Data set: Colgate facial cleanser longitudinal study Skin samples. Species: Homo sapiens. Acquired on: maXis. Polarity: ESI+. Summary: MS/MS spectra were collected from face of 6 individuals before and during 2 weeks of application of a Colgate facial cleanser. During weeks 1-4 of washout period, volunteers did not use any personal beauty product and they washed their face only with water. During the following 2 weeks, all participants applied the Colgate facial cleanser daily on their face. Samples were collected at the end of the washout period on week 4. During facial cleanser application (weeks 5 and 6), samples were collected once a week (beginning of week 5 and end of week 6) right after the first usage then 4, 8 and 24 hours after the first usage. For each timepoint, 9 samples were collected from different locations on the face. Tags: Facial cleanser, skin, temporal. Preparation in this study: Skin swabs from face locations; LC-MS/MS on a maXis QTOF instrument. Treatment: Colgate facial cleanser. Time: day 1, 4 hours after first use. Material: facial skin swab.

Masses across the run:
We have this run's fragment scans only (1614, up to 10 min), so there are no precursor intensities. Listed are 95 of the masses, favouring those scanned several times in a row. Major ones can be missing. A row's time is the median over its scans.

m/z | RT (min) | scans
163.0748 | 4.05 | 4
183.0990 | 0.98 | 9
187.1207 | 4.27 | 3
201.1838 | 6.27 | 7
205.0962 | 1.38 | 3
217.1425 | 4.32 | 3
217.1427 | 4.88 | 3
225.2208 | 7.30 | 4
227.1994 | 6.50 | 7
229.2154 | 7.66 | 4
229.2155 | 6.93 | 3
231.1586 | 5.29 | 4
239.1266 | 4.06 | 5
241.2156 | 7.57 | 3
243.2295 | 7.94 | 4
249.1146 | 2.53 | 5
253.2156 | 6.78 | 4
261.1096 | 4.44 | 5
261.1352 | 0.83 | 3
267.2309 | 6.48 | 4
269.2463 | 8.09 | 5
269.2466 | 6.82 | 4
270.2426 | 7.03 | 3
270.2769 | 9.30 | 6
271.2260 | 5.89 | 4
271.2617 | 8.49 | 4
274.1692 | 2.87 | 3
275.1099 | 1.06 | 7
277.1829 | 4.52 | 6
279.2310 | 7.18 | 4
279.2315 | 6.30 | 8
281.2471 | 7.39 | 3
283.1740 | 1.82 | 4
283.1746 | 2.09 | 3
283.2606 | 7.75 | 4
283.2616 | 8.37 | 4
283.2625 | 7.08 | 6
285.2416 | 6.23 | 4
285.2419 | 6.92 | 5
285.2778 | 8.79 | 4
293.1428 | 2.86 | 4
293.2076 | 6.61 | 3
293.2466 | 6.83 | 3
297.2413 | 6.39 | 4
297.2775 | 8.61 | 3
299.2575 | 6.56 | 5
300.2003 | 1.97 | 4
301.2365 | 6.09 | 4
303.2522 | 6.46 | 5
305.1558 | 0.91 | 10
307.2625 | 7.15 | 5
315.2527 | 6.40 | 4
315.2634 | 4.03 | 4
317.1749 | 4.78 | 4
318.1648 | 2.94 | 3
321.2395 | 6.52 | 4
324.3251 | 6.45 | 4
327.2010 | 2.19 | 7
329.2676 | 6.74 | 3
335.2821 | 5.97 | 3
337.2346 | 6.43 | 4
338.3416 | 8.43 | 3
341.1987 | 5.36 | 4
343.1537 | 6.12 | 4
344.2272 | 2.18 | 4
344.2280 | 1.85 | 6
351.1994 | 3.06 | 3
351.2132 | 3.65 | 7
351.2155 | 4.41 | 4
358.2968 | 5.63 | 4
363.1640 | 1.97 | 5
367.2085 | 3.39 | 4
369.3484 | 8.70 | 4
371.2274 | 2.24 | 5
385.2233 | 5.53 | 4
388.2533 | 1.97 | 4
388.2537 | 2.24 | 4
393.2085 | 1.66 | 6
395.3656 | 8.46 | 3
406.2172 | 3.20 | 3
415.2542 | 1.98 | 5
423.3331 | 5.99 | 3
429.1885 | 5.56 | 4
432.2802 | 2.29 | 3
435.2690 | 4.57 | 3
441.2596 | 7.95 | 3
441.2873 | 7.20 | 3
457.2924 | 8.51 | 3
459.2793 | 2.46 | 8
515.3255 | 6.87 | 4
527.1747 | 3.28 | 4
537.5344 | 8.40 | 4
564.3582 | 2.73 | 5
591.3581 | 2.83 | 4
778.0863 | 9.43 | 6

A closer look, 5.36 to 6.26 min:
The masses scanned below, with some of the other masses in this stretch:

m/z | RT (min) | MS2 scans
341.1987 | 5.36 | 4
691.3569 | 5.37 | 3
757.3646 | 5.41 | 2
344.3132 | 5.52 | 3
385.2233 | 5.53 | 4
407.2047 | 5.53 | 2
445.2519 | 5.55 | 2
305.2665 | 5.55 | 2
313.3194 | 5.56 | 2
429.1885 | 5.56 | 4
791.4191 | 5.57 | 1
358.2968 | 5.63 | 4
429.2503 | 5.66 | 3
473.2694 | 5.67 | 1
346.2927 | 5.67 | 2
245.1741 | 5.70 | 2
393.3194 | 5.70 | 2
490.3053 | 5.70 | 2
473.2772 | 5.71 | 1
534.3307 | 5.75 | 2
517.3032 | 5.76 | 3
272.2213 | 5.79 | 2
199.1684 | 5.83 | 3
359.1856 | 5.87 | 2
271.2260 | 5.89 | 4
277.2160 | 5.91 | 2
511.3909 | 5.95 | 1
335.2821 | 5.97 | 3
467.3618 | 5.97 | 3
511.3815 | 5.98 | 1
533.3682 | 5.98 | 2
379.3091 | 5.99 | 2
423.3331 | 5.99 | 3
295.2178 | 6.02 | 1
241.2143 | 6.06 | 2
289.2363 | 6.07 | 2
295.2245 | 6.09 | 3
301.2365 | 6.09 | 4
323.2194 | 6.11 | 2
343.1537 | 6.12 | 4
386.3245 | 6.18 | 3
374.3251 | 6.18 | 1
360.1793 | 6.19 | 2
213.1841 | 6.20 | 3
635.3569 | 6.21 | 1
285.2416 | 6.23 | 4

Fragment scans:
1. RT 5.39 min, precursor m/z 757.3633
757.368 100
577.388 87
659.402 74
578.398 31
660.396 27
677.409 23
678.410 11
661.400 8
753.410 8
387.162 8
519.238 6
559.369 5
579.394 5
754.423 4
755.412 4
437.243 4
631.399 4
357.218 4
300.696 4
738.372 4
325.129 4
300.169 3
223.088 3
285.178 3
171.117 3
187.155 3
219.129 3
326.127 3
Mass differences fit SO3 to 677.409. Tentative formulas, best first: C44H57N2O5S2+, score 0.09. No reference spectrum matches.

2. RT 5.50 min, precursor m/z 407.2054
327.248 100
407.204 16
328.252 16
Ion C17H36NaO7S+, likely [M+Na]+ of C17H36O7S; structure open. Estimated probability 0.93.
Chance of each structure for C17H36O7S [M+Na]+: 2-[2-(2-undecoxyethoxy)ethoxy]ethyl hydrogen sulfate, CCCCCCCCCCCOCCOCCOCCOS(=O)(=O)O 45%; other 55%
Fragment ions: 407.204 precursor; 327.248 C17H36NaO4+ (loss of SO3)

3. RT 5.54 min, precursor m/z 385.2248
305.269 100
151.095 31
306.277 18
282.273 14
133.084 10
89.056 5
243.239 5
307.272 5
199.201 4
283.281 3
Comes out with scan 2, and together they fit one molecule, C17H36O7S, as [M+Na]+ there and [M+H]+ here. Tentatively 2-[2-(2-undecoxyethoxy)ethoxy]ethyl hydrogen sulfate, CCCCCCCCCCCOCCOCCOCCOS(=O)(=O)O or a related isomer (C17H36O7S, [M+H]+). A better scan would help confirm this. Estimated probability 0.62.
Fragment ions: 305.269 C17H37O4+ (loss of SO3); 151.095 C6H15O4+

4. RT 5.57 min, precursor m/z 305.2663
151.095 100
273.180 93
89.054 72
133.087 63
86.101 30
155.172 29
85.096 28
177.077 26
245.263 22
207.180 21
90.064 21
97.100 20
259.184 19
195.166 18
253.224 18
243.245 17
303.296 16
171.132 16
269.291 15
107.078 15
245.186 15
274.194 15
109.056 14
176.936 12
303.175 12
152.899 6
Composition C17H37O4+; not identified further. A better scan would help confirm this.

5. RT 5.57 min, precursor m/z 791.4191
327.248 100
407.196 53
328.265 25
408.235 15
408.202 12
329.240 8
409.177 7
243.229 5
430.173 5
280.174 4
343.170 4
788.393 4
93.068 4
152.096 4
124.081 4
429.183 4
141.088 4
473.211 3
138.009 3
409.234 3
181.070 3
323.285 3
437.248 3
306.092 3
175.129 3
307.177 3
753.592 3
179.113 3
Comes out with scan 3, and together they fit one molecule, C17H36O7S, as [M+H]+ there and [2M+Na]+ here. The ion is then C34H72NaO14S2+.
Fragment ions: 327.248 C17H36NaO4+

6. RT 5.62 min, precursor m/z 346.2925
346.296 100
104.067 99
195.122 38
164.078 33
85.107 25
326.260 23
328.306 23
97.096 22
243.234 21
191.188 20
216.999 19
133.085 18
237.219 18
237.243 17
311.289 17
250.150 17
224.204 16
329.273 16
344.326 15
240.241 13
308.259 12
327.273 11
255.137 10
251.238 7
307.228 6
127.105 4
Ion formula probably C19H40NO4+. A better scan would help confirm this. Some main peaks are unassigned, so the spectrum may be mixed.

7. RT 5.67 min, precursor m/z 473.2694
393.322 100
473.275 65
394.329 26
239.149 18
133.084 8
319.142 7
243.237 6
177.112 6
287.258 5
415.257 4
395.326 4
Ion formula probably C20H37N6O7+. The call may need more than this one scan. Some main peaks are unassigned, so the spectrum may be mixed.

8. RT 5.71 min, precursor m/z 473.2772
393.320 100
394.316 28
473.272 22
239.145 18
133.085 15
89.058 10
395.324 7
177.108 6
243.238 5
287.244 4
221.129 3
Composition C21H45O9S+; not identified further. Another ion of the same compound would help confirm this. Estimated probability 0.91.
Fragment ions: 473.272 precursor; 393.320 C21H45O6+ (loss of SO3); 239.145 C14H23OS+; 133.085 C6H13O3+

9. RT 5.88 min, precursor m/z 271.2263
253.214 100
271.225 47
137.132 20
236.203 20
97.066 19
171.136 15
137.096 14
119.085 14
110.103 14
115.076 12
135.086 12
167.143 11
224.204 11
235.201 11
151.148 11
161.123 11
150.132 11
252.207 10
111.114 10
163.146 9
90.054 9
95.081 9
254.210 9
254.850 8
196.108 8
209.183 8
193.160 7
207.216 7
Ion C16H31O3+, likely [M+H]+ of C16H30O3; structure open. Estimated probability 0.90.
Chance of each structure for C16H30O3 [M+H]+: 8-Oxohexadecanoic acid, CCCCCCCCC(=O)CCCCCCC(=O)O 4%; 15-oxo-hexadecanoic acid, CC(=O)CCCCCCCCCCCCCC(=O)O 3%; 3-dodecyl-5-hydroxyoxolan-2-one, CCCCCCCCCCCCC1CC(O)OC1=O 3%; other 90%
Fragment ions: 271.225 precursor; 253.214 C16H29O2+ (loss of H2O); 167.143 C11H19O+ (loss of C5H12O2); 151.148 C11H19+ (loss of C5H12O3); 137.132 C10H17+ (loss of C6H14O3); 137.096 C9H13O+; 119.085 C9H11+; 115.076 C6H11O2+ (loss of C10H20O); 97.066 C6H9O+ (loss of C10H22O2)

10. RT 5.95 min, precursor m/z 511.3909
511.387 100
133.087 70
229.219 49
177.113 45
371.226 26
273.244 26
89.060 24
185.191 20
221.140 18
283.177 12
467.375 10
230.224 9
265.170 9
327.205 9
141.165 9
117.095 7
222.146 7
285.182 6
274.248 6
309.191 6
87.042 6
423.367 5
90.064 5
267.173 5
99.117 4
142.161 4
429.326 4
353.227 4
Low-mass fragments fit 99.117 C7H15+, 89.060 C4H9O2+. Possible markers: 89.060 (polyethylene glycol unit). No formula scored well. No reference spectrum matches.

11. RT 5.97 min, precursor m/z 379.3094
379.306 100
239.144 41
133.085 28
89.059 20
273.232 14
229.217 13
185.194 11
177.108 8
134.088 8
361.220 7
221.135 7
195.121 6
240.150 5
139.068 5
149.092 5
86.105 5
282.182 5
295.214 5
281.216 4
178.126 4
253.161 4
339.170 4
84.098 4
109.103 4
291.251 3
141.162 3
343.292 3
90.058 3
Low-mass fragments fit 141.162 C10H21+, 89.059 C4H9O2+. Possible markers: 89.059 (polyethylene glycol unit). No formula scored well. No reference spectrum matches.

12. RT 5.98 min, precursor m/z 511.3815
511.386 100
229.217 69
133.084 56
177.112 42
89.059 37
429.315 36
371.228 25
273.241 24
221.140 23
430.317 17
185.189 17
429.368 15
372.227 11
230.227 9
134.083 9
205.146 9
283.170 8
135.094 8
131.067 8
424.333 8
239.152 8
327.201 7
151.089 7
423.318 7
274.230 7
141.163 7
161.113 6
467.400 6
Ion formula probably C26H55O9+.

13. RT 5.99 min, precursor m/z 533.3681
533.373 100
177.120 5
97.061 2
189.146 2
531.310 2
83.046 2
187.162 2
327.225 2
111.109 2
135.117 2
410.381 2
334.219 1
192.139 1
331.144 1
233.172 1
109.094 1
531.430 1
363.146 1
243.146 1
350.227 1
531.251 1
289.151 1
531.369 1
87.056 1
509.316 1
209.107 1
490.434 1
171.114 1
Low-mass fragments fit 135.117 C10H15+, 87.056 C3H7N2O+. No formula scored well. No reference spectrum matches.

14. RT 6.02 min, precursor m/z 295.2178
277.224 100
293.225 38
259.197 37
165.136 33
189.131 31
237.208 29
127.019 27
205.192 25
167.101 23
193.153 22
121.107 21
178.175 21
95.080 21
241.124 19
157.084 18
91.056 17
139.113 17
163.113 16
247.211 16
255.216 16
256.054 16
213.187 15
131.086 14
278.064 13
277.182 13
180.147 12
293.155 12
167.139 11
Mass differences fit 2 H2O to 259.197. Low-mass fragments fit 131.086 C10H11+. No formula scored well. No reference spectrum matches.

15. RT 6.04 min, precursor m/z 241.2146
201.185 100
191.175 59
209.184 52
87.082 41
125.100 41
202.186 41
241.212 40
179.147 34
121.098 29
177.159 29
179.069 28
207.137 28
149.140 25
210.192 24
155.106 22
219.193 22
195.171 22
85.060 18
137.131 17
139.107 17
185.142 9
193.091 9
A weak lead: FA 14:1 methyl ester, C15H28O2, [M+H]+. Some main peaks are unassigned, so the spectrum may be mixed.

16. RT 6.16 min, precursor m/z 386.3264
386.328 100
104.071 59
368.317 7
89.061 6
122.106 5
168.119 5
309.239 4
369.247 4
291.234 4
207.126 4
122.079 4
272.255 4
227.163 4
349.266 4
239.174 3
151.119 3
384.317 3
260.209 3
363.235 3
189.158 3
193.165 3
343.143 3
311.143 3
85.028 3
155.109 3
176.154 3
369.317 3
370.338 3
Composition C22H44NO4+; not identified further. Estimated probability 0.90.
Fragment ions: 386.328 precursor; 368.317 C22H42NO3+ (loss of H2O); 227.163 C13H23O3+ (loss of C9H21NO); 104.071 C4H10NO2+; 85.028 C4H5O2+

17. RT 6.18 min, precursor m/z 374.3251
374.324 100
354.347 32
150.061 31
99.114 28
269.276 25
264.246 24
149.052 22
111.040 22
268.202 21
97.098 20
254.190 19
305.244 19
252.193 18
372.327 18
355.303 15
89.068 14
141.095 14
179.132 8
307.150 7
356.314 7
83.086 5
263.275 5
Composition C21H44NO4+; not identified further. A better scan would help confirm this. Some main peaks are unassigned, so the spectrum may be mixed.

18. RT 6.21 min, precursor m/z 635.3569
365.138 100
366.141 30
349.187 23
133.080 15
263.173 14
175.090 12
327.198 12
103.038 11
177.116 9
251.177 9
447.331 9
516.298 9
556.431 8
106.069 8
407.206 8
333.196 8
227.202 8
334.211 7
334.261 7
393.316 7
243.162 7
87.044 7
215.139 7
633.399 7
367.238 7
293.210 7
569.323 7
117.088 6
Low-mass fragments fit 103.038 C4H7O3+, 87.044 C4H7O2+. No formula scored well. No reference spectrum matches.

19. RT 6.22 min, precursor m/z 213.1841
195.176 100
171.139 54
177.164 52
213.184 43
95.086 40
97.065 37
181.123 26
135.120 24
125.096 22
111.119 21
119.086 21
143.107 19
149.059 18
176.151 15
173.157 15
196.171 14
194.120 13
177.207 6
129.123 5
Ion C13H25O2+, likely [M+H]+ of C13H24O2; structure open. Estimated probability 0.96. Class: Lactones.
Chance of each structure for C13H24O2 [M+H]+: delta-Tridecalactone, CCCCCCCCC1CCCC(=O)O1 7%; 9-pentyloxonan-2-one, CCCCCC1CCCCCCC(=O)O1 4%; other 89%
Fragment ions: 213.184 precursor; 195.176 C13H23O+ (loss of H2O); 177.164 C13H21+ (loss of 2 H2O); 171.139 C10H19O2+ (loss of C3H6); 143.107 C8H15O2+ (loss of C5H10); 125.096 C8H13O+ (loss of C5H12O); 97.065 C6H9O+ (loss of C7H16O); 95.086 C7H11+ (loss of C6H14O2)

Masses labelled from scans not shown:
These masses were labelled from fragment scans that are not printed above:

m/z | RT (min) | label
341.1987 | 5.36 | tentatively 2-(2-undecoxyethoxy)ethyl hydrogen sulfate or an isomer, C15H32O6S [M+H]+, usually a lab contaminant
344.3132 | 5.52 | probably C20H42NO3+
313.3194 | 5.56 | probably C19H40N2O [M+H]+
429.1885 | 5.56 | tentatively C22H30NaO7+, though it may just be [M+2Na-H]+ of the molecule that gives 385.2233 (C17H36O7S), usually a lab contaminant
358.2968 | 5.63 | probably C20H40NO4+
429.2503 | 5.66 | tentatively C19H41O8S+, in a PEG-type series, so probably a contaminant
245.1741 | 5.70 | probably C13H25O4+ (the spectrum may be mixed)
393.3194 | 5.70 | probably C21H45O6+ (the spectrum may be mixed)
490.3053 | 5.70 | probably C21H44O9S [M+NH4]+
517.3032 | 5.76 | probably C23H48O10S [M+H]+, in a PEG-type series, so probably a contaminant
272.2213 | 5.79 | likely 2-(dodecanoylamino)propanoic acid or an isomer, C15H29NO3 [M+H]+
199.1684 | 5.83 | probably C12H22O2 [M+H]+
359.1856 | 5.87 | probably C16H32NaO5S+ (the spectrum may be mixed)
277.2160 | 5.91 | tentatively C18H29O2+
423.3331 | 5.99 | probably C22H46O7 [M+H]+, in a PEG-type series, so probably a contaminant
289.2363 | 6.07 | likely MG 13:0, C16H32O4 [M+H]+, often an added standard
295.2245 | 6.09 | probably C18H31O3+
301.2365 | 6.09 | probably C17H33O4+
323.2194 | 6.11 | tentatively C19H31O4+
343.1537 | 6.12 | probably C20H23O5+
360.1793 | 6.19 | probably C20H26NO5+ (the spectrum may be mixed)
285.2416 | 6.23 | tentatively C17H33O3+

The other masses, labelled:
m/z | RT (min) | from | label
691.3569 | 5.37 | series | probably an ethoxylated polymer, one of a series 44.026 Da apart in neutral mass
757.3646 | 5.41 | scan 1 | unassigned
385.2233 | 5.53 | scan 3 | tentatively 2-[2-(2-undecoxyethoxy)ethoxy]ethyl hydrogen sulfate or an isomer, C17H36O7S [M+H]+, usually a lab contaminant
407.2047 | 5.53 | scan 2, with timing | probably [M+Na]+ of the molecule that gives 385.2233 (C17H36O7S), usually a lab contaminant
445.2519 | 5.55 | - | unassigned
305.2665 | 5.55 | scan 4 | probably C17H37O4+
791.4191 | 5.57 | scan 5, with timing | probably [2M+Na]+ of the molecule that gives 385.2233 (C17H36O7S), usually a lab contaminant
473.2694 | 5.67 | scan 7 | tentatively C20H37N6O7+ (the spectrum may be mixed)
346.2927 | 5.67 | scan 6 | tentatively C19H40NO4+ (the spectrum may be mixed)
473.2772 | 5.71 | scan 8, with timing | probably [M+H]+ of the molecule that gives 490.3053 (C21H44O9S)
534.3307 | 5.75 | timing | probably [M+NH4]+ of the molecule that gives 517.3032 (C23H48O10S), in a PEG-type series, so probably a contaminant
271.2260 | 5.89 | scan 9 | probably C16H30O3 [M+H]+
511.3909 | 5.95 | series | probably an ethoxylated polymer, one of a series 44.026 Da apart in neutral mass
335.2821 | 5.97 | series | probably an ethoxylated polymer, one of a series 44.026 Da apart in neutral mass
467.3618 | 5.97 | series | probably an ethoxylated polymer, one of a series 44.026 Da apart in neutral mass
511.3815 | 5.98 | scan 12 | tentatively C26H55O9+
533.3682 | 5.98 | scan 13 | unassigned
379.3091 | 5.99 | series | probably an ethoxylated polymer, one of a series 44.026 Da apart in neutral mass
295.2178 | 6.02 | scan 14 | unassigned
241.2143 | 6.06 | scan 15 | tentatively FA 14:1 methyl ester, C15H28O2 [M+H]+ (the spectrum may be mixed)
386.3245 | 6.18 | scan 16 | C22H44NO4+
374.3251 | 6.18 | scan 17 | probably C21H44NO4+ (the spectrum may be mixed)
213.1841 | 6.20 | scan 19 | probably C13H24O2 [M+H]+
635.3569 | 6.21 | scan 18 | unassigned

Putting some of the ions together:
- At 5.53 min, 3 masses probably come from one molecule, tentatively 2-[2-(2-undecoxyethoxy)ethoxy]ethyl hydrogen sulfate or an isomer (C17H36O7S), usually a lab contaminant: 385.2233 [M+H]+, 407.2047 [M+Na]+ and 791.4191 [2M+Na]+.
- At 5.70 min, 2 masses probably come from one molecule, C21H44O9S: 490.3053 [M+NH4]+ and 473.2772 [M+H]+.
- At 5.76 min, 2 masses probably come from one molecule, C23H48O10S, in a PEG-type series, so probably a contaminant: 517.3032 [M+H]+ and 534.3307 [M+NH4]+.